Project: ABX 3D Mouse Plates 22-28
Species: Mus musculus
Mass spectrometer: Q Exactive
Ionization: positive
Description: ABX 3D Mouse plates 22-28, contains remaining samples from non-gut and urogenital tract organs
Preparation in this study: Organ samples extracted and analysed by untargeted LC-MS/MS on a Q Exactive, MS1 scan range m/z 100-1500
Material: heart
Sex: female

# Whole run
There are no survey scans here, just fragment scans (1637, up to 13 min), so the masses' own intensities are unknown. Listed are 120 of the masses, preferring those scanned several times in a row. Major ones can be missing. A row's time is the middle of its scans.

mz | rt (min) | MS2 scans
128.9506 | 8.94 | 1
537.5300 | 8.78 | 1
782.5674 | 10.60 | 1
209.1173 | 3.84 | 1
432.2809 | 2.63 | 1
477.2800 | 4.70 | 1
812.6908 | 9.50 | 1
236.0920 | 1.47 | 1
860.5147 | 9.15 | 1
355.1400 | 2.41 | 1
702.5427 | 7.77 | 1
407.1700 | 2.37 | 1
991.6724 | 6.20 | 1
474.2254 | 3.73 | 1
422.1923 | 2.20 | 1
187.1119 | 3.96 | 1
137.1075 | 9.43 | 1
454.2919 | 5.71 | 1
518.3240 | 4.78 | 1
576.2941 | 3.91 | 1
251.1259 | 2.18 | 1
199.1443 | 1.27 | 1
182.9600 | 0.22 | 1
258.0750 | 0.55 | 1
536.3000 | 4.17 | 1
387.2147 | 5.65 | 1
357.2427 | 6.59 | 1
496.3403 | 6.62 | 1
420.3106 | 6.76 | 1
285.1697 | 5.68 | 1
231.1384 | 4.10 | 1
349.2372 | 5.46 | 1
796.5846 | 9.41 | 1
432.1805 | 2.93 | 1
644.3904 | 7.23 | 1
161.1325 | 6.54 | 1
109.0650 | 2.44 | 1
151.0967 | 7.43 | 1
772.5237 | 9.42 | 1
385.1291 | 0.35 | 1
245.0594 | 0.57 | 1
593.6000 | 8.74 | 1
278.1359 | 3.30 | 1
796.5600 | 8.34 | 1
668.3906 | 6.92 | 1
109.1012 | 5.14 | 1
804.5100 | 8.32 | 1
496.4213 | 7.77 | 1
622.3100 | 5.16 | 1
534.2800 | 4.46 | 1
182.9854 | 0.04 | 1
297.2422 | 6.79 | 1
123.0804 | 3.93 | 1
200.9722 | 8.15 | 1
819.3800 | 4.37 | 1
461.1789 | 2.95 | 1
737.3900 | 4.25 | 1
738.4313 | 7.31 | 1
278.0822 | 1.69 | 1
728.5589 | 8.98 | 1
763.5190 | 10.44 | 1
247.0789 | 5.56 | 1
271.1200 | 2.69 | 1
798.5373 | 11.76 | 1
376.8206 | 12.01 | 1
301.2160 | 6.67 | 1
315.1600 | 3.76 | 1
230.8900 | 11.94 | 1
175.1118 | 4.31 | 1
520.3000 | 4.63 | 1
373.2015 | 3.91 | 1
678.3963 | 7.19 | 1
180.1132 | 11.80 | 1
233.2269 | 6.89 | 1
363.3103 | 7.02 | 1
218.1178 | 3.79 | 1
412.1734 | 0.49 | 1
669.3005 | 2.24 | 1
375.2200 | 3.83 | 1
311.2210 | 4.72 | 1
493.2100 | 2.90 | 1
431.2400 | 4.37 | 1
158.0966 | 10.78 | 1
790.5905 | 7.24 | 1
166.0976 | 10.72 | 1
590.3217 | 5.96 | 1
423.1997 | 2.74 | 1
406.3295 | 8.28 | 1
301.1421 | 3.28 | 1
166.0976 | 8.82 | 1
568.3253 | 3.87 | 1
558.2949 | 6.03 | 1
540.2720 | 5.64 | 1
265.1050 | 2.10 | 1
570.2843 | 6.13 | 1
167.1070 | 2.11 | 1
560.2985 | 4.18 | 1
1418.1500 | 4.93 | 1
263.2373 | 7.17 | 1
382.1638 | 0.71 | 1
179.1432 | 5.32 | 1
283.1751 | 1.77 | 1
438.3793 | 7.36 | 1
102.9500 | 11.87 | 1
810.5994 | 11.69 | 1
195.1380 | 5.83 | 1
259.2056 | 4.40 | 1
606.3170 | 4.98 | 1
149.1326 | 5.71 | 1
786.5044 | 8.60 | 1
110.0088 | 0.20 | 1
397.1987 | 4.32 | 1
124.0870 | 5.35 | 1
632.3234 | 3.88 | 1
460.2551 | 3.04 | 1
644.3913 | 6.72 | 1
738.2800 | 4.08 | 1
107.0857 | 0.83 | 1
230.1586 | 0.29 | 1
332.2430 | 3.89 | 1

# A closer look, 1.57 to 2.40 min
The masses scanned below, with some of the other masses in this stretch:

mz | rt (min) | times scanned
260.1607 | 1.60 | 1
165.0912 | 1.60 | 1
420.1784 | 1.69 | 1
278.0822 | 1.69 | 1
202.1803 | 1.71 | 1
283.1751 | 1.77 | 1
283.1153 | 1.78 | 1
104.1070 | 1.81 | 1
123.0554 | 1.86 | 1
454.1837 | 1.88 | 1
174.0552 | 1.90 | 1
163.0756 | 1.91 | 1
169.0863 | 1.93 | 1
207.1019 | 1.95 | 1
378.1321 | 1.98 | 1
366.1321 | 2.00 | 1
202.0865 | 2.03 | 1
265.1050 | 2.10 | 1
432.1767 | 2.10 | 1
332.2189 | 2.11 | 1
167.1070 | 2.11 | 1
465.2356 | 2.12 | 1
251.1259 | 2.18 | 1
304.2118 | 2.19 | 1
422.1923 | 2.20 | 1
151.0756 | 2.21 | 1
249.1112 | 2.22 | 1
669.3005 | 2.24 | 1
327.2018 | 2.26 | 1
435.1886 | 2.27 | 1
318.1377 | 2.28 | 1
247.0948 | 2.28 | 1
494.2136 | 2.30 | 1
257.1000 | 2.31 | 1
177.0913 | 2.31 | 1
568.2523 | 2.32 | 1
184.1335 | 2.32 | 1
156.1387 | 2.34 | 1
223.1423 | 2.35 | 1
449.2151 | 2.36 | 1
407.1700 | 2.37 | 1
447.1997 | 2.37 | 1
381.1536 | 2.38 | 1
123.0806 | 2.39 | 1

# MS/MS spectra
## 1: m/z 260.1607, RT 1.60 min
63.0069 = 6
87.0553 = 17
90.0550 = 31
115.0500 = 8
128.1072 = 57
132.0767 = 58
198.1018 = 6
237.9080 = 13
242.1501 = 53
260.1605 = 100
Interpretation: Composition C11H22N3O4+; not identified further. (p = 0.99). Likely class: Carboxylic acids and derivatives.
Fragment ions: 260.1605 precursor | 242.1501 C11H20N3O3+ | 132.0767 C4H10N3O2+ | 128.1072 C7H14NO+ | 115.0500 C4H7N2O2+ | 90.0550 C3H8NO2+ | 87.0553 C3H7N2O+ | 63.0069 CH3O3+

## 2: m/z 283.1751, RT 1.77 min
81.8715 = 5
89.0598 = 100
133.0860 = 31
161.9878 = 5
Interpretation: C12H26O7, seen as [M+H]+; assigned to Hexaethylene glycol, OCCOCCOCCOCCOCCOCCO. (p = 0.90). Likely class: Organooxygen compounds.
Fragment ions: 133.0860 C6H13O3+ | 89.0598 C4H9O2+
Candidates for C12H26O7 [M+H]+, with the chance of each: Hexaethylene glycol, OCCOCCOCCOCCOCCOCCO (90%) | other (10%)

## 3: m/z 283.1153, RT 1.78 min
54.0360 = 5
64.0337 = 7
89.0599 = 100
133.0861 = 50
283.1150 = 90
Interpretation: Tentative composition C12H20NaO6+. This scan alone may not settle the call. (p = 0.70).
Fragment ions: 283.1150 precursor | 133.0861 C6H13O3+ | 89.0599 C4H9O2+

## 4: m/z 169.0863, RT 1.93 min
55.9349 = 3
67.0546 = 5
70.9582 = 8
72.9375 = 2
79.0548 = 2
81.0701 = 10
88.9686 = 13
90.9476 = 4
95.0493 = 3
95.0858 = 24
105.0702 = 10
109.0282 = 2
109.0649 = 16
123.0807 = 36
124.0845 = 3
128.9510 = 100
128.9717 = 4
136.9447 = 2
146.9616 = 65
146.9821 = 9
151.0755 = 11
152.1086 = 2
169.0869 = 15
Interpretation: Tentative composition C9H13O3+. Much of the strong signal is not assigned to this ion.

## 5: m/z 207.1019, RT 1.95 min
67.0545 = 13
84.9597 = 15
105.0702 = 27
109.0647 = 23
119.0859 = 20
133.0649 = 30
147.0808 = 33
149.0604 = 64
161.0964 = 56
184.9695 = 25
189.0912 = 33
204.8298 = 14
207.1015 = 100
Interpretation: Composition C12H15O3+; not identified further. (p = 1.00).
Fragment ions: 207.1015 precursor | 189.0912 C12H13O2+ | 161.0964 C11H13O+ | 149.0604 C9H9O2+ | 147.0808 C10H11O+ | 133.0649 C9H9O+ | 119.0859 C9H11+ | 109.0647 C7H9O+ | 105.0702 C8H9+ | 67.0545 C5H7+
Candidates for C12H14O3 [M+H]+, with the chance of each: CC1=CC(=O)C(C=CC(C)(C)O)=CC1=O (13%) | Acremine D, Cc1cc2oc(C(C)(C)O)cc2cc1O (5%) | 9-butylidene-8,10-dioxatricyclo[4.3.1.01,6]dec-4-en-7-one, CCCC=C1OC(=O)C23C=CCCC12O3 (4%) | other (78%)

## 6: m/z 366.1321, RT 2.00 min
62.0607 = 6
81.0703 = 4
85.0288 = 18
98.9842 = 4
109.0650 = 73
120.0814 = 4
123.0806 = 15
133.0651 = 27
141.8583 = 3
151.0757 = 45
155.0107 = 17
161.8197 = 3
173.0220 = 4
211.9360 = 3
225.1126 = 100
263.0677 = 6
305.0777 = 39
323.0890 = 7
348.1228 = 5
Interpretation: Mass differences fit C2H8NO4P to 225.1126. Fragments with one fitting formula: 123.0806 C8H11O+, 109.0650 C7H9O+, 85.0288 C4H5O2+, 62.0607 C2H8NO+. Formula candidates: C14H25NO8P+, score 0.42; C19H21NNaO5+, score 0.13. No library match.

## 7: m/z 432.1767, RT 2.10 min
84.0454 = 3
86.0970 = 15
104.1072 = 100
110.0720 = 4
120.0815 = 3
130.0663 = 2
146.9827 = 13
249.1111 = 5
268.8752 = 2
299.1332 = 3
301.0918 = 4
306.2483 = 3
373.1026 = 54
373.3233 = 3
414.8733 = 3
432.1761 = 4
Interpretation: Composition C21H26N3O7+; not identified further. This ion alone may not settle the call. (p = 0.97).
Fragment ions: 432.1761 precursor | 373.1026 C18H17N2O7+ | 104.1072 C5H14NO+ | 86.0970 C5H12N+

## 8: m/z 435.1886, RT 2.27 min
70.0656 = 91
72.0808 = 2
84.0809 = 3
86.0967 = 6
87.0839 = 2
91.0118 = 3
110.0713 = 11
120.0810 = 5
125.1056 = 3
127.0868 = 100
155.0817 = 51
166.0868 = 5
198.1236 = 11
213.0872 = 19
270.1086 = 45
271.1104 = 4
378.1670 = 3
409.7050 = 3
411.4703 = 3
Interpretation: Likely formula C20H26N4O7 ([M+H]+, ion C20H27N4O7+). (p = 0.97). Likely class: Polypeptides.
Fragment ions: 270.1086 C11H16N3O5+ | 213.0872 C9H13N2O4+ | 198.1236 C9H16N3O2+ | 166.0868 C9H12NO2+ | 155.0817 C7H11N2O2+ | 127.0868 C6H11N2O+ | 120.0810 C8H10N+ | 110.0713 C5H8N3+ | 86.0967 C5H12N+ | 70.0656 C4H8N+
Candidates for C20H26N4O7 [M+H]+, with the chance of each: NCC(=O)N1CCCC1C(=O)NC(CC(=O)O)C(=O)NC(Cc1ccccc1)C(=O)O (in silico) (23%) | other (77%)

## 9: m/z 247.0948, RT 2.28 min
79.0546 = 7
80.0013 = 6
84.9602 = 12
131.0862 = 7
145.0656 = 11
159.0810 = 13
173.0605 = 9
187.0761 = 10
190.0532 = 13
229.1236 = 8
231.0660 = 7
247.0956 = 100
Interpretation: Likely formula C12H16O4 ([M+Na]+, ion C12H16NaO4+). (p = 0.70).
Fragment ions: 247.0956 precursor | 187.0761 C12H11O2+ | 173.0605 C11H9O2+ | 159.0810 C11H11O+ | 145.0656 C10H9O+ | 131.0862 C10H11+ | 79.0546 C6H7+

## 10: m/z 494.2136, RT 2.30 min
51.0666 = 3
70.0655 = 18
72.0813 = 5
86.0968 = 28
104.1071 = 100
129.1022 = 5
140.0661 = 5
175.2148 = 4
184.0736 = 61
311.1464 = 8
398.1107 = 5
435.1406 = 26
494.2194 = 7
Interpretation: Mass differences fit C3H9N to 435.1406. Fragments with one fitting formula: 104.1071 C5H14NO+, 86.0968 C5H12N+, 70.0655 C4H8N+. Often a marker: 104.1071 (choline), 70.0655 (proline immonium); isomers are possible. Formula candidates: C23H32N3O9+, score 0.27. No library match.

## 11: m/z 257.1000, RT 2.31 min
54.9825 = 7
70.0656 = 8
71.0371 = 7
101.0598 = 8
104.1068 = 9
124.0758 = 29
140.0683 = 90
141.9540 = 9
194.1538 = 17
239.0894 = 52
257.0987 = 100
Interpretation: Mass differences fit H2O to 239.0894. Fragments with one fitting formula: 124.0758 C7H10NO+, 104.1068 C5H14NO+, 101.0598 C5H9O2+, 70.0656 C4H8N+. No confident formula. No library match.

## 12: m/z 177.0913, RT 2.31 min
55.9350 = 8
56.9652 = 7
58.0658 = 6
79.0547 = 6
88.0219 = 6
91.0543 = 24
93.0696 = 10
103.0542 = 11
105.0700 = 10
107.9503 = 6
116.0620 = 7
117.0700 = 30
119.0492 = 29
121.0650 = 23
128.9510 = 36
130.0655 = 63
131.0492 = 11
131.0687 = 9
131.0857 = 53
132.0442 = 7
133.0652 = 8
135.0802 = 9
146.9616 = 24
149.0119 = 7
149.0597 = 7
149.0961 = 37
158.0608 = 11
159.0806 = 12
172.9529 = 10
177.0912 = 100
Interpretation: Composition C11H13O2+; not identified further. (p = 0.99).
Fragment ions: 177.0912 precursor | 159.0806 C11H11O+ | 149.0961 C10H13O+ | 149.0597 C9H9O2+ | 135.0802 C9H11O+ | 133.0652 C9H9O+ | 131.0857 C10H11+ | 131.0492 C9H7O+ | 121.0650 C8H9O+ | 119.0492 C8H7O+ | 117.0700 C9H9+ | 116.0620 C9H8+• | 105.0700 C8H9+ | 103.0542 C8H7+ | 93.0696 C7H9+ | 91.0543 C7H7+ | 79.0547 C6H7+
Candidates for C11H12O2 [M+H]+, with the chance of each: Allyl phenylacetate, C=CCOC(=O)Cc1ccccc1 (15%) | 4-(3-oxobutyl)benzaldehyde, CC(=O)CCc1ccc(C=O)cc1 (5%) | other (80%)

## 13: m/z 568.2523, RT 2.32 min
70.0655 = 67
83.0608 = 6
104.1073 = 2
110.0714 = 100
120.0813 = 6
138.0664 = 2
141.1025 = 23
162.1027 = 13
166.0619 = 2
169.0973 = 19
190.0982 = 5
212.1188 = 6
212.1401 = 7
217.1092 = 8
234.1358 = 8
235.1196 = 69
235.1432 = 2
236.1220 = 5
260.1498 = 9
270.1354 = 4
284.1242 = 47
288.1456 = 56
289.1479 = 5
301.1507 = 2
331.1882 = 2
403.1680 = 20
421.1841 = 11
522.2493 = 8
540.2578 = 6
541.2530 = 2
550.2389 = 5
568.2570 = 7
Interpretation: Likely formula C27H33N7O7 ([M+H]+, ion C27H34N7O7+). (p = 0.88).
Fragment ions: 568.2570 precursor | 540.2578 C26H34N7O6+ | 421.1841 C18H25N6O6+ | 403.1680 C25H19N6+ | 284.1242 C12H18N3O5+ | 270.1354 C14H16N5O+ | 235.1196 C11H15N4O2+ | 234.1358 C11H16N5O+ | 217.1092 C11H13N4O+ | 212.1401 C10H18N3O2+ | 212.1188 C13H14N3+ | 190.0982 C10H12N3O+ | 169.0973 C8H13N2O2+ | 162.1027 C9H12N3+ | 141.1025 C7H13N2O+ | 120.0813 C8H10N+ | 110.0714 C5H8N3+ | 83.0608 C4H7N2+ | 70.0655 C4H8N+
Candidates for C27H33N7O7 [M+H]+, with the chance of each: CC1NC(=O)C2CCCN2C(=O)C(Cc2cnc[nH]2)NC(=O)C(Cc2ccccc2)NC(=O)C(CC(=O)O)NC1=O (in silico) (19%) | other (81%)

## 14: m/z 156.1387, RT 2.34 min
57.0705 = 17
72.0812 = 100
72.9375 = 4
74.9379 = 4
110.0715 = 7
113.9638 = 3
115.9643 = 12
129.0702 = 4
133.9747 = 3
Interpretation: Likely formula C9H17NO ([M+H]+, ion C9H18NO+). (p = 0.83).
Fragment ions: 72.0812 C4H10N+ | 57.0705 C4H9+

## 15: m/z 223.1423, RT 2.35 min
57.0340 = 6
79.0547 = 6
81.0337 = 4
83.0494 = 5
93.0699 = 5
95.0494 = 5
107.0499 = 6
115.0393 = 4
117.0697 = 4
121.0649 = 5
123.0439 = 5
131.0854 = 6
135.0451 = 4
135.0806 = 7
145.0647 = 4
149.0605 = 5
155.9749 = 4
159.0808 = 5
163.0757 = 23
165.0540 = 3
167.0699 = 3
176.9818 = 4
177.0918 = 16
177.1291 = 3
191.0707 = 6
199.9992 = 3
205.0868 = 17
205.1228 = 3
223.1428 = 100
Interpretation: Tentative composition C10H20N2NaO2+. This ion alone may not settle the call.

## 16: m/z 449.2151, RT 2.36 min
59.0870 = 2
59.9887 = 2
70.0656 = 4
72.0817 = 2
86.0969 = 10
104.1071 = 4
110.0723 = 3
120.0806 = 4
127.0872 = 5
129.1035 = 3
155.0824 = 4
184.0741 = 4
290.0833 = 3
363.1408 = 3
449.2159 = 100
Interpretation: Fragments with one fitting formula: 127.0872 C6H11N2O+, 120.0806 C8H10N+, 104.1071 C5H14NO+, 86.0969 C5H12N+, 70.0656 C4H8N+. Often a marker: 120.0806 (phenylalanine immonium), 104.1071 (choline), 70.0656 (proline immonium); isomers are possible. No confident formula. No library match.

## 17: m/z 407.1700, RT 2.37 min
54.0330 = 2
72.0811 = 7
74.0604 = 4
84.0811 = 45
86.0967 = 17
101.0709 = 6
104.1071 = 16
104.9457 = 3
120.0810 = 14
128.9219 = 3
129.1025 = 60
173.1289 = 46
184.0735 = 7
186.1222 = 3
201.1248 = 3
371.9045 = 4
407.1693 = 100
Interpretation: Fragments with one fitting formula: 173.1289 C8H17N2O2+, 129.1025 C6H13N2O+, 120.0810 C8H10N+, 104.1071 C5H14NO+, 101.0709 C4H9N2O+, 86.0967 C5H12N+, 84.0811 C5H10N+, 74.0604 C3H8NO+, 72.0811 C4H10N+. Often a marker: 120.0810 (phenylalanine immonium), 104.1071 (choline), 84.0811 (lysine or pipecolate immonium); isomers are possible. No confident formula. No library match.

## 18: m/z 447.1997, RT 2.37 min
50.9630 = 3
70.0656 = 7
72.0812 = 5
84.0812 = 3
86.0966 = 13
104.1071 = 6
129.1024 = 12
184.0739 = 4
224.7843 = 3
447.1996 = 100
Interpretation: Fragments with one fitting formula: 129.1024 C6H13N2O+, 104.1071 C5H14NO+, 86.0966 C5H12N+, 84.0812 C5H10N+, 72.0812 C4H10N+, 70.0656 C4H8N+. Often a marker: 104.1071 (choline), 84.0812 (lysine or pipecolate immonium), 70.0656 (proline immonium); isomers are possible. No confident formula. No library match.

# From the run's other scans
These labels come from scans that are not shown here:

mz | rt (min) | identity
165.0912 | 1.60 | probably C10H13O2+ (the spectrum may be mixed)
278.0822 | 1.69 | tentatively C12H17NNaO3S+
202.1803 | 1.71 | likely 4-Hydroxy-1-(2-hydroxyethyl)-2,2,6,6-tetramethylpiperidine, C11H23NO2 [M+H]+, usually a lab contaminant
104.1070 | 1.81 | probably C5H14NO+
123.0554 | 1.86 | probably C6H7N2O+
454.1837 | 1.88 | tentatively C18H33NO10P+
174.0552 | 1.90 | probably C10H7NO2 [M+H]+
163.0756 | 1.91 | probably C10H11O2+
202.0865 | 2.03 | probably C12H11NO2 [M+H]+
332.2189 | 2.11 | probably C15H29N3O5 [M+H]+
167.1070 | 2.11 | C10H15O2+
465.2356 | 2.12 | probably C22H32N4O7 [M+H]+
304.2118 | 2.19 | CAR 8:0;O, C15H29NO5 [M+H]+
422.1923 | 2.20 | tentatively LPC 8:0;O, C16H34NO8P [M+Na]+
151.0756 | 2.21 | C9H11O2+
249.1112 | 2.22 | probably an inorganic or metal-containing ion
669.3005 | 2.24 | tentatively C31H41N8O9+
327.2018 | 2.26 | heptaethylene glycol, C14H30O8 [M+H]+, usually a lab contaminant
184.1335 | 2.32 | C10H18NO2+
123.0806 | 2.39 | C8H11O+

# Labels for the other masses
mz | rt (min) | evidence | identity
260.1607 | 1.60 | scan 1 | C11H22N3O4+
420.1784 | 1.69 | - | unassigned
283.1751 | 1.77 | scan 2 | Hexaethylene glycol, C12H26O7 [M+H]+, usually a lab contaminant
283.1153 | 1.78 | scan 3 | tentatively C12H20NaO6+
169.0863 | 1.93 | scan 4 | tentatively C9H13O3+ (the spectrum may be mixed)
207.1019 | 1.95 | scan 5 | C12H15O3+
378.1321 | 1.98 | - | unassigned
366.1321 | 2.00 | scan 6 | unassigned
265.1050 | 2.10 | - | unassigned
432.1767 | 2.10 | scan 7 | probably C21H26N3O7+
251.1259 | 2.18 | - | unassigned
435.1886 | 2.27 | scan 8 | probably C20H26N4O7 [M+H]+
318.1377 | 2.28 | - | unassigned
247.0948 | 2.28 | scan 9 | probably C12H16O4 [M+Na]+
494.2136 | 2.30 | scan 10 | unassigned
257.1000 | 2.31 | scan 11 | unassigned
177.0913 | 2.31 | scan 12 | C11H13O2+
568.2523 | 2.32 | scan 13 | probably C27H33N7O7 [M+H]+
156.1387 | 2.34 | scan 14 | probably C9H17NO [M+H]+
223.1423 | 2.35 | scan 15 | tentatively C10H20N2NaO2+
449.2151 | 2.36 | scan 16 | unassigned
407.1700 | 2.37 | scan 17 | unassigned
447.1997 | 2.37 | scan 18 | unassigned
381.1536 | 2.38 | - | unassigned